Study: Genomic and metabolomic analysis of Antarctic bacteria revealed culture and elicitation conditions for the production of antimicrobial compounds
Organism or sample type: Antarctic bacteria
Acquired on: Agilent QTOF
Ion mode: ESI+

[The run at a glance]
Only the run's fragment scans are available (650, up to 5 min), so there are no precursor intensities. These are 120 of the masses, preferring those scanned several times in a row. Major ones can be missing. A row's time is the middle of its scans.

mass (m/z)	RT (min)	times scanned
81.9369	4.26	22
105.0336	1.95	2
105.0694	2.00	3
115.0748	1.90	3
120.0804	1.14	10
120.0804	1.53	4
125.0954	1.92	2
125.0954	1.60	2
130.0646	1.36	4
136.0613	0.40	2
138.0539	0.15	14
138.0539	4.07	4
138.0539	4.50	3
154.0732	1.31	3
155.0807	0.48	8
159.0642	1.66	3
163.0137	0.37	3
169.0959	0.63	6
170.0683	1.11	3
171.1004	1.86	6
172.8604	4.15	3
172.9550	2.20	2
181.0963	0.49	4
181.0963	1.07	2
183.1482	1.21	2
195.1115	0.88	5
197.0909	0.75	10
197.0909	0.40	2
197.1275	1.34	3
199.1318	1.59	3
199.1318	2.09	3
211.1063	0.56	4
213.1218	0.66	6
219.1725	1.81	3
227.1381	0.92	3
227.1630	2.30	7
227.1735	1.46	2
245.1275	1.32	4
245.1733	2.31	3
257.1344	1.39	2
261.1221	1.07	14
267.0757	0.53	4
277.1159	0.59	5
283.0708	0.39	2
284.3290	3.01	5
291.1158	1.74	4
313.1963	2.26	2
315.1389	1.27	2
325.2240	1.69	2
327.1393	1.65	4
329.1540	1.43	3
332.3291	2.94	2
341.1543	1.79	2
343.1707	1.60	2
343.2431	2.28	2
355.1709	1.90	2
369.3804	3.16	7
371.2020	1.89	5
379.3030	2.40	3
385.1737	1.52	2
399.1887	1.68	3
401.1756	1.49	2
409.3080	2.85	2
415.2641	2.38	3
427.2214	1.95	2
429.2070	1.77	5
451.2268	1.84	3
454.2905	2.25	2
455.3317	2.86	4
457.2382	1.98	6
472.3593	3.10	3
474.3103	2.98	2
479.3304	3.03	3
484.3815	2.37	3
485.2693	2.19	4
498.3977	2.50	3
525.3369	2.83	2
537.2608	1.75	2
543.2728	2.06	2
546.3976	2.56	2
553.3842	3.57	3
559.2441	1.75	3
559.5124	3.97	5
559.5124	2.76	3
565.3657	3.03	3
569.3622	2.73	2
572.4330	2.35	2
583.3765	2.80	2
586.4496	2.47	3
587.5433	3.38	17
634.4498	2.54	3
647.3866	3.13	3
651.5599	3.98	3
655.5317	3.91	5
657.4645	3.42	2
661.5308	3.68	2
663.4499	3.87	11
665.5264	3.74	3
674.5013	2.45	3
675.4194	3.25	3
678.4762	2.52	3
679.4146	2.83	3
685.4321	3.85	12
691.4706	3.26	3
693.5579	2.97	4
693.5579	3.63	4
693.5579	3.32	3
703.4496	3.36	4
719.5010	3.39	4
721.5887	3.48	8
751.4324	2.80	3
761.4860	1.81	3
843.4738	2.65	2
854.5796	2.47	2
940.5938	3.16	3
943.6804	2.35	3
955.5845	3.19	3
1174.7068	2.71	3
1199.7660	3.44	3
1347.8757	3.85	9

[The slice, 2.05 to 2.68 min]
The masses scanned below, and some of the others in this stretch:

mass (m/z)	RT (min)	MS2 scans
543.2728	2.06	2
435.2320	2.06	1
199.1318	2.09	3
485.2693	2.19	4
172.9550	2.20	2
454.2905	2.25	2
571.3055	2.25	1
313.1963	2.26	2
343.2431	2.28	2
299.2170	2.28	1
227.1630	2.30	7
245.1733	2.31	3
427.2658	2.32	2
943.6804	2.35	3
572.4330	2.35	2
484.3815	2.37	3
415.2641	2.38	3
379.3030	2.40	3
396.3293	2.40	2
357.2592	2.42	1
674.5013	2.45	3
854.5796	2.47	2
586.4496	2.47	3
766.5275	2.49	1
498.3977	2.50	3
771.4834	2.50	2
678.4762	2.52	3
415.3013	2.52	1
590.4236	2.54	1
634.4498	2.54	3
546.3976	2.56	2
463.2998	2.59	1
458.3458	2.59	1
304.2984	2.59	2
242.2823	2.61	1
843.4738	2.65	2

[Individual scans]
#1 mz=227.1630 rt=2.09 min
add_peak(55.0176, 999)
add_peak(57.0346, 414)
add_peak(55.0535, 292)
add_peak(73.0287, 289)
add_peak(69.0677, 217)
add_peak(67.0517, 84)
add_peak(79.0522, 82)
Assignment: Ion C13H23O3+, likely [M+H]+ of C13H22O3; structure open. (p = 0.90).
Ranked candidates for C13H22O3 [M+H]+:
8-ethenoxyoctyl prop-2-enoate, C=COCCCCCCCCOC(=O)C=C, p=0.12
other, p=0.88
Annotated peaks:
55.0176: C3H3O+
55.0535: C4H7+
57.0346: C3H5O+
73.0287: C3H5O2+

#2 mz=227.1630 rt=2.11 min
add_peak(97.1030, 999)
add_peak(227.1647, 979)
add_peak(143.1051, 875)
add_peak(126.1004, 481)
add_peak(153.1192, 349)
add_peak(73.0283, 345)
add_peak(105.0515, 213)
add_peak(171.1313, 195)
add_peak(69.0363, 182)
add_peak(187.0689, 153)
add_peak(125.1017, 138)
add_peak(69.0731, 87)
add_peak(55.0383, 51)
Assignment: Ion formula C13H23O3+; adduct and structure open. This scan alone may not settle the call. Some main peaks are unassigned, so the spectrum may be mixed.

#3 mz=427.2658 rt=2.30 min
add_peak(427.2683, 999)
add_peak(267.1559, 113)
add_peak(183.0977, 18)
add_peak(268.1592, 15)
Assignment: Best ion formula, uncertain: C21H40NaO7+. (p = 0.82).
Annotated peaks:
183.0977: C8H16NaO3+
267.1559: C13H24NaO4+
427.2683: C21H40NaO7+ precursor

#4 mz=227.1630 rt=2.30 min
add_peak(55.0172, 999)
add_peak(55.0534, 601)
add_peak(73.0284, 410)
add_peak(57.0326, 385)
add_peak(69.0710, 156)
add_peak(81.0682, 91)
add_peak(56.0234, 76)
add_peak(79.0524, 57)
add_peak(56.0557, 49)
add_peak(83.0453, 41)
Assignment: Ion C13H23O3+, likely [M+H]+ of C13H22O3; structure open. (p = 0.90).
Ranked candidates for C13H22O3 [M+H]+:
8-ethenoxyoctyl prop-2-enoate, C=COCCCCCCCCOC(=O)C=C, p=0.12
other, p=0.88
Annotated peaks:
55.0172: C3H3O+
55.0534: C4H7+
57.0326: C3H5O+
69.0710: C5H9+
73.0284: C3H5O2+
79.0524: C6H7+
81.0682: C6H9+

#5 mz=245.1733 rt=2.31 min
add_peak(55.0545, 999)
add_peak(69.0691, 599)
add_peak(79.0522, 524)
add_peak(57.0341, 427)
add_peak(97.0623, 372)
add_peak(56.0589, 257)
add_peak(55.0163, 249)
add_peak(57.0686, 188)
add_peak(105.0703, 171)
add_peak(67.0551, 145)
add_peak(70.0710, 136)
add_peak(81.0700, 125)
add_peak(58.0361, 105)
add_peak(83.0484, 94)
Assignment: Ion C13H25O4+, likely [M+H]+ of C13H24O4; structure open. (p = 0.87).
Annotated peaks:
55.0163: C3H3O+
55.0545: C4H7+
57.0341: C3H5O+
57.0686: C4H9+
67.0551: C5H7+
69.0691: C5H9+
81.0700: C6H9+
83.0484: C5H7O+
105.0703: C8H9+

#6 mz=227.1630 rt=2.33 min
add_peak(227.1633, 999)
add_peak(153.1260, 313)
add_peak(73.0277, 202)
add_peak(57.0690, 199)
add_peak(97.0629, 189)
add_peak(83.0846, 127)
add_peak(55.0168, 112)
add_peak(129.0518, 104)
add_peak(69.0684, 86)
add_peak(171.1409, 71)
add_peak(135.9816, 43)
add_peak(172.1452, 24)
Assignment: Ion formula C13H23O3+; adduct and structure open. (p = 1.00).
Ranked candidates for C13H22O3 [M+H]+:
oxiran-2-ylmethyl dec-2-enoate, CCCCCCCC=CC(=O)OCC1CO1, p=0.24
other, p=0.76
Annotated peaks:
55.0168: C3H3O+
57.0690: C4H9+
69.0684: C5H9+
73.0277: C3H5O2+
83.0846: C6H11+
97.0629: C6H9O+
153.1260: C10H17O+ (loss of C3H6O2)
227.1633: C13H23O3+ precursor

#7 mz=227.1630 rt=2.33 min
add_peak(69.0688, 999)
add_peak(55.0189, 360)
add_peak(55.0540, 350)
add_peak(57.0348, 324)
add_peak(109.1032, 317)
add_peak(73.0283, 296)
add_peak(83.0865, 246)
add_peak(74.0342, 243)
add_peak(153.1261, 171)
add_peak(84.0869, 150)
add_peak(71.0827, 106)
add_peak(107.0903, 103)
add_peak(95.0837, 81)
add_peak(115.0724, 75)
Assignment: Ion formula C13H23O3+; adduct and structure open. (p = 1.00).
Ranked candidates for C13H22O3 [M+H]+:
oxiran-2-ylmethyl dec-2-enoate, CCCCCCCC=CC(=O)OCC1CO1, p=0.24
other, p=0.76
Annotated peaks:
55.0189: C3H3O+
55.0540: C4H7+
57.0348: C3H5O+
69.0688: C5H9+
73.0283: C3H5O2+
83.0865: C6H11+
95.0837: C7H11+
153.1261: C10H17O+ (loss of C3H6O2)

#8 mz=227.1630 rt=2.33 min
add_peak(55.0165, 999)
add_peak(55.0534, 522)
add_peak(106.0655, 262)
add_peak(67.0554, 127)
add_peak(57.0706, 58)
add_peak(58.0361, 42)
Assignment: Ion C13H23O3+, likely [M+H]+ of C13H22O3; structure open. (p = 0.91).
Annotated peaks:
55.0165: C3H3O+
55.0534: C4H7+
57.0706: C4H9+
67.0554: C5H7+

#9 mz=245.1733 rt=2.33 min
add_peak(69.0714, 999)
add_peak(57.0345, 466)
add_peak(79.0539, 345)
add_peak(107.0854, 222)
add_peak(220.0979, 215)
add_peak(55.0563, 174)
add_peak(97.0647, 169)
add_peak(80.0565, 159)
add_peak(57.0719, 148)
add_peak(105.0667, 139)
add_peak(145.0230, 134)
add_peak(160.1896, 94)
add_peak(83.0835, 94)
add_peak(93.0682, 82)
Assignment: Ion C13H25O4+, likely [M+H]+ of C13H24O4; structure open. Some main peaks are unassigned, so the spectrum may be mixed.

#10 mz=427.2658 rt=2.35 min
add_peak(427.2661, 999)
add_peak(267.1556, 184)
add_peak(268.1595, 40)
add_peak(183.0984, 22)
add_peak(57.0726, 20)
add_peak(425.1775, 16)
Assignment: Best ion formula, uncertain: C21H40NaO7+. (p = 0.82).
Annotated peaks:
183.0984: C8H16NaO3+
267.1556: C13H24NaO4+
427.2661: C21H40NaO7+ precursor

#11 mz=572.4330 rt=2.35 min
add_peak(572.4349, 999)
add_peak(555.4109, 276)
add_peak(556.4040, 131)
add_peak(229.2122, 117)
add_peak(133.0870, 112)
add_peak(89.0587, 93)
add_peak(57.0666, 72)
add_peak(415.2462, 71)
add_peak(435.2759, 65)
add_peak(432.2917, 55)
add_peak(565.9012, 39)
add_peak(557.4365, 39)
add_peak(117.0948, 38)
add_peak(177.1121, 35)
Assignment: Ion formula C28H62NO10+; adduct and structure open. This scan alone may not settle the call. (p = 0.92).
Annotated peaks:
89.0587: C4H9O2+
133.0870: C6H13O3+
177.1121: C8H17O4+
555.4109: C28H59O10+ (loss of NH3)
556.4040: C27H58NO10+ (loss of CH4)
572.4349: C28H62NO10+ precursor

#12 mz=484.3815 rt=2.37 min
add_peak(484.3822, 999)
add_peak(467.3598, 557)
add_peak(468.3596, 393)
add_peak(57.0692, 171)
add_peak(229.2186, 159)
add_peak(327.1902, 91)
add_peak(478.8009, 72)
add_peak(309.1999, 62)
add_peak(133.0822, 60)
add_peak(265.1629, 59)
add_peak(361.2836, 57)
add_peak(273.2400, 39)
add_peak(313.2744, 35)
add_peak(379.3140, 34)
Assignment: Best ion formula, uncertain: C24H54NO8+. This scan alone may not settle the call.

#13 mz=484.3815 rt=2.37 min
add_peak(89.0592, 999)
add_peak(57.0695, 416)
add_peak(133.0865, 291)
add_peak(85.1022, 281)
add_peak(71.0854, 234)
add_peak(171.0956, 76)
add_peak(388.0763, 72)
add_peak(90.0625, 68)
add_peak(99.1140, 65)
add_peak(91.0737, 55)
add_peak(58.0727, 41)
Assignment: Tentatively CCCCCCCCCCOCCOCCOCCOCCOCCOCCOCCO or a related isomer (C24H50O8, [M+NH4]+). (p = 0.64).
Annotated peaks:
57.0695: C4H9+
71.0854: C5H11+
85.1022: C6H13+
89.0592: C4H9O2+
91.0737: C4H11O2+
133.0865: C6H13O3+

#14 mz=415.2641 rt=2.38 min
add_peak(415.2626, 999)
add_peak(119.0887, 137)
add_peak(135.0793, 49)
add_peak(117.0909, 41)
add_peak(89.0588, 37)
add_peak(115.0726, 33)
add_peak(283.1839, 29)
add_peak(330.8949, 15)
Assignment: Best ion formula, uncertain: C20H40NaO7+. This scan alone may not settle the call.

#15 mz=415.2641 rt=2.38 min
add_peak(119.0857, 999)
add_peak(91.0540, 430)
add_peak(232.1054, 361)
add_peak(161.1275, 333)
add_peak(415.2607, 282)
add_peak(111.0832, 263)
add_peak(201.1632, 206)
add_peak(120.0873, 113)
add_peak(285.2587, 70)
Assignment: Tentatively 2-[2-[2-[2-(2-decoxyethoxy)ethoxy]ethoxy]ethoxy]acetic acid, CCCCCCCCCCOCCOCCOCCOCCOCC(=O)O or a related isomer (C20H40O7, [M+Na]+). This scan alone may not settle the call. (p = 0.62).
Annotated peaks:
91.0540: C7H7+
119.0857: C9H11+
201.1632: C15H21+
415.2607: C20H40NaO7+ precursor

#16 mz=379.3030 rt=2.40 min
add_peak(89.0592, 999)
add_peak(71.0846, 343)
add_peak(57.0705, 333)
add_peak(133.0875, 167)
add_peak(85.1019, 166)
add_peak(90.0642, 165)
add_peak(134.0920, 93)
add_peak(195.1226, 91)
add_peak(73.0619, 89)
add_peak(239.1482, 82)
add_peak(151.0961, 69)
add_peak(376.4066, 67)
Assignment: Ion formula C20H43O6+; adduct and structure open. (p = 1.00).
Annotated peaks:
57.0705: C4H9+
71.0846: C5H11+
85.1019: C6H13+
89.0592: C4H9O2+
151.0961: C6H15O4+
195.1226: C8H19O5+
239.1482: C10H23O6+

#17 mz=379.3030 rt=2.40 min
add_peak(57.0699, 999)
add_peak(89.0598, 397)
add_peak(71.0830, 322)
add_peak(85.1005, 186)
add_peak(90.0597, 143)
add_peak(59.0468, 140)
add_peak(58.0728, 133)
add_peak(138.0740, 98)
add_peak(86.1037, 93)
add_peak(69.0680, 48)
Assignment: Ion C20H43O6+, likely [M+H]+ of C20H42O6; structure open. This scan alone may not settle the call. (p = 0.83).
Ranked candidates for C20H42O6 [M+H]+:
2-[2-[2-[2-(2-decoxyethoxy)ethoxy]ethoxy]ethoxy]ethanol, CCCCCCCCCCOCCOCCOCCOCCOCCO, p=0.31
CCCCCCC(C)CCOCCOCCOCCOCCOCCO, p=0.05
CCCCCCCC(C)COCCOCCOCCOCCOCCO, p=0.03
CCCCCC(C)CCCOCCOCCOCCOCCOCCO, p=0.03
CC(C)CCCCCCCOCCOCCOCCOCCOCCO, p=0.03
other, p=0.55
Annotated peaks:
57.0699: C4H9+
69.0680: C5H9+
85.1005: C6H13+
89.0598: C4H9O2+

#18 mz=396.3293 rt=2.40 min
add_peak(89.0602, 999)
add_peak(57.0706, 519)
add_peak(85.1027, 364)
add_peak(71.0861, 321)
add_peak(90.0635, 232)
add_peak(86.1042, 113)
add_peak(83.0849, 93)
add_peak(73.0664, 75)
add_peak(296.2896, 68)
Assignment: Appears at about the same time as scan 17, and the two masses fit one molecule, C20H42O6, as [M+H]+ there and [M+NH4]+ here. Tentatively 2-[2-[2-[2-(2-decoxyethoxy)ethoxy]ethoxy]ethoxy]ethanol, CCCCCCCCCCOCCOCCOCCOCCOCCO or a related isomer (C20H42O6, [M+NH4]+). (p = 0.51). Likely class: Organooxygen compounds.
Ranked candidates for C20H42O6 [M+NH4]+:
2-[2-[2-[2-(2-decoxyethoxy)ethoxy]ethoxy]ethoxy]ethanol, CCCCCCCCCCOCCOCCOCCOCCOCCO, p=0.34
other, p=0.66
Annotated peaks:
57.0706: C4H9+
71.0861: C5H11+
83.0849: C6H11+
89.0602: C4H9O2+

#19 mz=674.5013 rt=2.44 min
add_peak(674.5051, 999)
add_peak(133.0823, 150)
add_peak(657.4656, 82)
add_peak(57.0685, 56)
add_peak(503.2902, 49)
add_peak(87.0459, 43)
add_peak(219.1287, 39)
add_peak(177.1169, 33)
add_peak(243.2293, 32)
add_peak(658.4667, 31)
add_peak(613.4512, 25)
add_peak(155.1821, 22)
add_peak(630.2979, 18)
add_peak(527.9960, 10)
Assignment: Best ion formula, uncertain: C33H72NO12+.

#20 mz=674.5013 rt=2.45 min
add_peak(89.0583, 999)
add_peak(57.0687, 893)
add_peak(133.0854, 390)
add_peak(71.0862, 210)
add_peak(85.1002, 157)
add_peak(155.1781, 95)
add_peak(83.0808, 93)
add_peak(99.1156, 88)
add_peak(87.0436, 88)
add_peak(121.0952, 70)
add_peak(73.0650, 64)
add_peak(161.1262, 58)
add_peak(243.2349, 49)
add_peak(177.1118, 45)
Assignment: Tentatively CCCCCCCCCCCOCCOCCOCCOCCOCCOCCOCCOCCOCCOCCOCCO or a related isomer (C33H68O12, [M+NH4]+). (p = 0.64).
Annotated peaks:
57.0687: C4H9+
71.0862: C5H11+
73.0650: C4H9O+
85.1002: C6H13+
87.0436: C4H7O2+
89.0583: C4H9O2+
99.1156: C7H15+
133.0854: C6H13O3+
155.1781: C11H23+
177.1118: C8H17O4+

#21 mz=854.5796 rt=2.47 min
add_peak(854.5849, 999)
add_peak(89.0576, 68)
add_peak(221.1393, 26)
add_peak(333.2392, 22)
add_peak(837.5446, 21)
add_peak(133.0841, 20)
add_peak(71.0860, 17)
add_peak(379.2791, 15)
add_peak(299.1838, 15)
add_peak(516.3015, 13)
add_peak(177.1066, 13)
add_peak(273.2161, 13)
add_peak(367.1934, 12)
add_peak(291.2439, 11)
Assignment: Ion formula C43H84NO15+; adduct and structure open. This scan alone may not settle the call. (p = 0.91).
Annotated peaks:
71.0860: C5H11+
133.0841: C6H13O3+
221.1393: C10H21O5+
299.1838: C16H27O5+
333.2392: C21H33O3+
367.1934: C16H31O9+
379.2791: C23H39O4+
516.3015: C22H46NO12+
854.5849: C43H84NO15+ precursor

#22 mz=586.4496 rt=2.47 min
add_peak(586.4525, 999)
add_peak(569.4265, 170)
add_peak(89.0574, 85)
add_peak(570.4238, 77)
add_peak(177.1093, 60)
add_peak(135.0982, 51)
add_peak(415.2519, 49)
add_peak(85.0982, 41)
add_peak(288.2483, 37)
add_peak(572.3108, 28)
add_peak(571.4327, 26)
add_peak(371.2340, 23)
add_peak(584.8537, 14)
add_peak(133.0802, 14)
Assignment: Ion formula C29H64NO10+; adduct and structure open. This scan alone may not settle the call.

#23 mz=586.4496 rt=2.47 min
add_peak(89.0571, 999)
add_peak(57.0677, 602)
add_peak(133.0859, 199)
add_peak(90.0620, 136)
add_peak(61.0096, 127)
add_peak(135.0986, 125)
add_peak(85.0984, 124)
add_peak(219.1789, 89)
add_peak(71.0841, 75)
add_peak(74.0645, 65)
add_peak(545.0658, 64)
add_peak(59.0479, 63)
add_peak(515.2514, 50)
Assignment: Ion formula C29H64NO10+; adduct and structure open. This scan alone may not settle the call. Some main peaks are unassigned, so the spectrum may be mixed.

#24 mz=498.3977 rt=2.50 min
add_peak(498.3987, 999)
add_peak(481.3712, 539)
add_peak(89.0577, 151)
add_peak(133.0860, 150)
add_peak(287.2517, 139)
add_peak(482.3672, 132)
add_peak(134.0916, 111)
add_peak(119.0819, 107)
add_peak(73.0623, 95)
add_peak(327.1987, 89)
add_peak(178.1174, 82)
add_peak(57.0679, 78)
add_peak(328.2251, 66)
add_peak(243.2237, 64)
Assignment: Ion formula C25H56NO8+; adduct and structure open. This scan alone may not settle the call. (p = 0.96).
Annotated peaks:
133.0860: C6H13O3+
327.1987: C14H31O8+
481.3712: C25H53O8+ (loss of NH3)
482.3672: C24H52NO8+ (loss of CH4)
498.3987: C25H56NO8+ precursor

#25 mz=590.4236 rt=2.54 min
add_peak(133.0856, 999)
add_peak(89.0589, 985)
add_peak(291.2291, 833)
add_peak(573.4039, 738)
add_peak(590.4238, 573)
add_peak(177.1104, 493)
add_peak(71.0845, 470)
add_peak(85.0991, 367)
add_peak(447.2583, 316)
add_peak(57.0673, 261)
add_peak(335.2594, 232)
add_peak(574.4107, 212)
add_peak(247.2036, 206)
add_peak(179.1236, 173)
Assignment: Ion C31H60NO9+, likely [M+NH4]+ of C31H56O9; structure open. (p = 0.74).
Ranked candidates for C31H56O9 [M+NH4]+:
CCCCCCC(C)(C)c1ccc(OCCOCCOCCOCCOCCOCCOCCOCCO)cc1, p=0.19
CCCCCCCCCc1ccc(OCCOCCOCCOCCOCCOCCOCCOCCO)cc1, p=0.18
other, p=0.63
Annotated peaks:
71.0845: C5H11+
247.2036: C17H27O+
291.2291: C19H31O2+
447.2583: C22H39O9+
590.4238: C31H60NO9+ precursor

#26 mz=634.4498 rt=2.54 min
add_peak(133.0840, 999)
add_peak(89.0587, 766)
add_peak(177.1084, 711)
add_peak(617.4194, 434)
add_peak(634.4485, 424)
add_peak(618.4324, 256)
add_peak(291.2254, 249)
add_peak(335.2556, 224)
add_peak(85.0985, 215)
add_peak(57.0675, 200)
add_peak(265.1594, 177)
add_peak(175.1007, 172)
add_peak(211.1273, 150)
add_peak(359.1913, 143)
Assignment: [M+NH4]+ of C33H60O10: Nonoxynol-9, CCCCCCCCCc1ccc(OCCOCCOCCOCCOCCOCCOCCOCCOCCO)cc1, or an isomer much like it. (p = 0.94).
Ranked candidates for C33H60O10 [M+NH4]+:
Nonoxynol-9, CCCCCCCCCc1ccc(OCCOCCOCCOCCOCCOCCOCCOCCOCCO)cc1, p=0.28
CCCCCCC(C)(C)c1ccc(OCCOCCOCCOCCOCCOCCOCCOCCOCCO)cc1, p=0.07
CCC(C)CC(C)(CC)c1ccc(OCCOCCOCCOCCOCCOCCOCCOCCOCCO)cc1, p=0.03
other, p=0.62
Annotated peaks:
89.0587: C4H9O2+
133.0840: C6H13O3+
265.1594: C19H21O+
335.2556: C21H35O3+
359.1913: C14H31O10+
617.4194: C33H61O10+ (loss of NH3)
634.4485: C33H64NO10+ precursor

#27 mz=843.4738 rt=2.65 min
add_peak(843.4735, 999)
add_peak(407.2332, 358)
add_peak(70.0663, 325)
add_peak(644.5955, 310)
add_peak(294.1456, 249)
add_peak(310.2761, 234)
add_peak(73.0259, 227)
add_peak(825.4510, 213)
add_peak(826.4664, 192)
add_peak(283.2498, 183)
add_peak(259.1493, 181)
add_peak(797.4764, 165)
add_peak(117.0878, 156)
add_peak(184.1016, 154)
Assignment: By mass alone: 70.0663 C4H8N+. Possible markers: 70.0663 (proline immonium). Formula: undetermined. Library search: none.

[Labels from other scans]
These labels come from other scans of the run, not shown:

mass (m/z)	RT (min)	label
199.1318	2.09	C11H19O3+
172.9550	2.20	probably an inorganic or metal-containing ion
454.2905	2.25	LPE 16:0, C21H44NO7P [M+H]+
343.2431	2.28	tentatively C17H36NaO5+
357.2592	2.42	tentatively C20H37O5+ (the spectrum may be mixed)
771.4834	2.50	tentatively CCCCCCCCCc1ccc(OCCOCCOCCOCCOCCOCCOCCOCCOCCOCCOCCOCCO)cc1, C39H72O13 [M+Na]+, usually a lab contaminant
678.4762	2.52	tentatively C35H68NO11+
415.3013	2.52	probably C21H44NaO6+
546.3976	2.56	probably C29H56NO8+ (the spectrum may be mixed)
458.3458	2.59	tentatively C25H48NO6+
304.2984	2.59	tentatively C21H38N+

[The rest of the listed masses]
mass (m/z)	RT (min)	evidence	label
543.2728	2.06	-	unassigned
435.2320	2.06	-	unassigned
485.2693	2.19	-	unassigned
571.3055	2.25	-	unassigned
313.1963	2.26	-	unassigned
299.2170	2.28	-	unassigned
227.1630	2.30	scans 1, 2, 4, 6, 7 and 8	probably C13H22O3 [M+H]+
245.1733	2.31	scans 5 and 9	probably C13H24O4 [M+H]+
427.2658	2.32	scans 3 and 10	tentatively C21H40NaO7+
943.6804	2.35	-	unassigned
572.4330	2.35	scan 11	probably C28H62NO10+
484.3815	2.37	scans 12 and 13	tentatively CCCCCCCCCCOCCOCCOCCOCCOCCOCCOCCO or an isomer, C24H50O8 [M+NH4]+, usually a lab contaminant
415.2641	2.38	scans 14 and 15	tentatively 2-[2-[2-[2-(2-decoxyethoxy)ethoxy]ethoxy]ethoxy]acetic acid or an isomer, C20H40O7 [M+Na]+, usually a lab contaminant
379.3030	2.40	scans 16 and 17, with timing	probably [M+H]+ of the molecule that gives 396.3293 (C20H42O6), usually a lab contaminant
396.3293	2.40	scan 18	tentatively 2-[2-[2-[2-(2-decoxyethoxy)ethoxy]ethoxy]ethoxy]ethanol or an isomer, C20H42O6 [M+NH4]+, usually a lab contaminant
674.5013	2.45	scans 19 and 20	tentatively CCCCCCCCCCCOCCOCCOCCOCCOCCOCCOCCOCCOCCOCCOCCO or an isomer, C33H68O12 [M+NH4]+, usually a lab contaminant
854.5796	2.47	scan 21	probably C43H84NO15+
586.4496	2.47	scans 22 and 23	probably C29H64NO10+
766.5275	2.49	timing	probably [M+NH4]+ of the molecule that gives 771.4834 (C39H72O13), usually a lab contaminant
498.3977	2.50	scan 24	probably C25H56NO8+
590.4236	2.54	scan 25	probably C31H56O9 [M+NH4]+
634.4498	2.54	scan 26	Nonoxynol-9 or an isomer, C33H60O10 [M+NH4]+, usually a lab contaminant
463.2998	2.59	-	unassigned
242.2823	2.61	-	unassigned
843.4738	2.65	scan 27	unassigned

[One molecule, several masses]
- At 2.40 min, 2 masses probably come from one molecule, tentatively 2-[2-[2-[2-(2-decoxyethoxy)ethoxy]ethoxy]ethoxy]ethanol or an isomer (C20H42O6), usually a lab contaminant: 396.3293 [M+NH4]+ and 379.3030 [M+H]+.
- At 2.50 min, 2 masses probably come from one molecule, tentatively CCCCCCCCCc1ccc(OCCOCCOCCOCCOCCOCCOCCOCCOCCOCCOCCOCCO)cc1 (C39H72O13), usually a lab contaminant: 771.4834 [M+Na]+ and 766.5275 [M+NH4]+.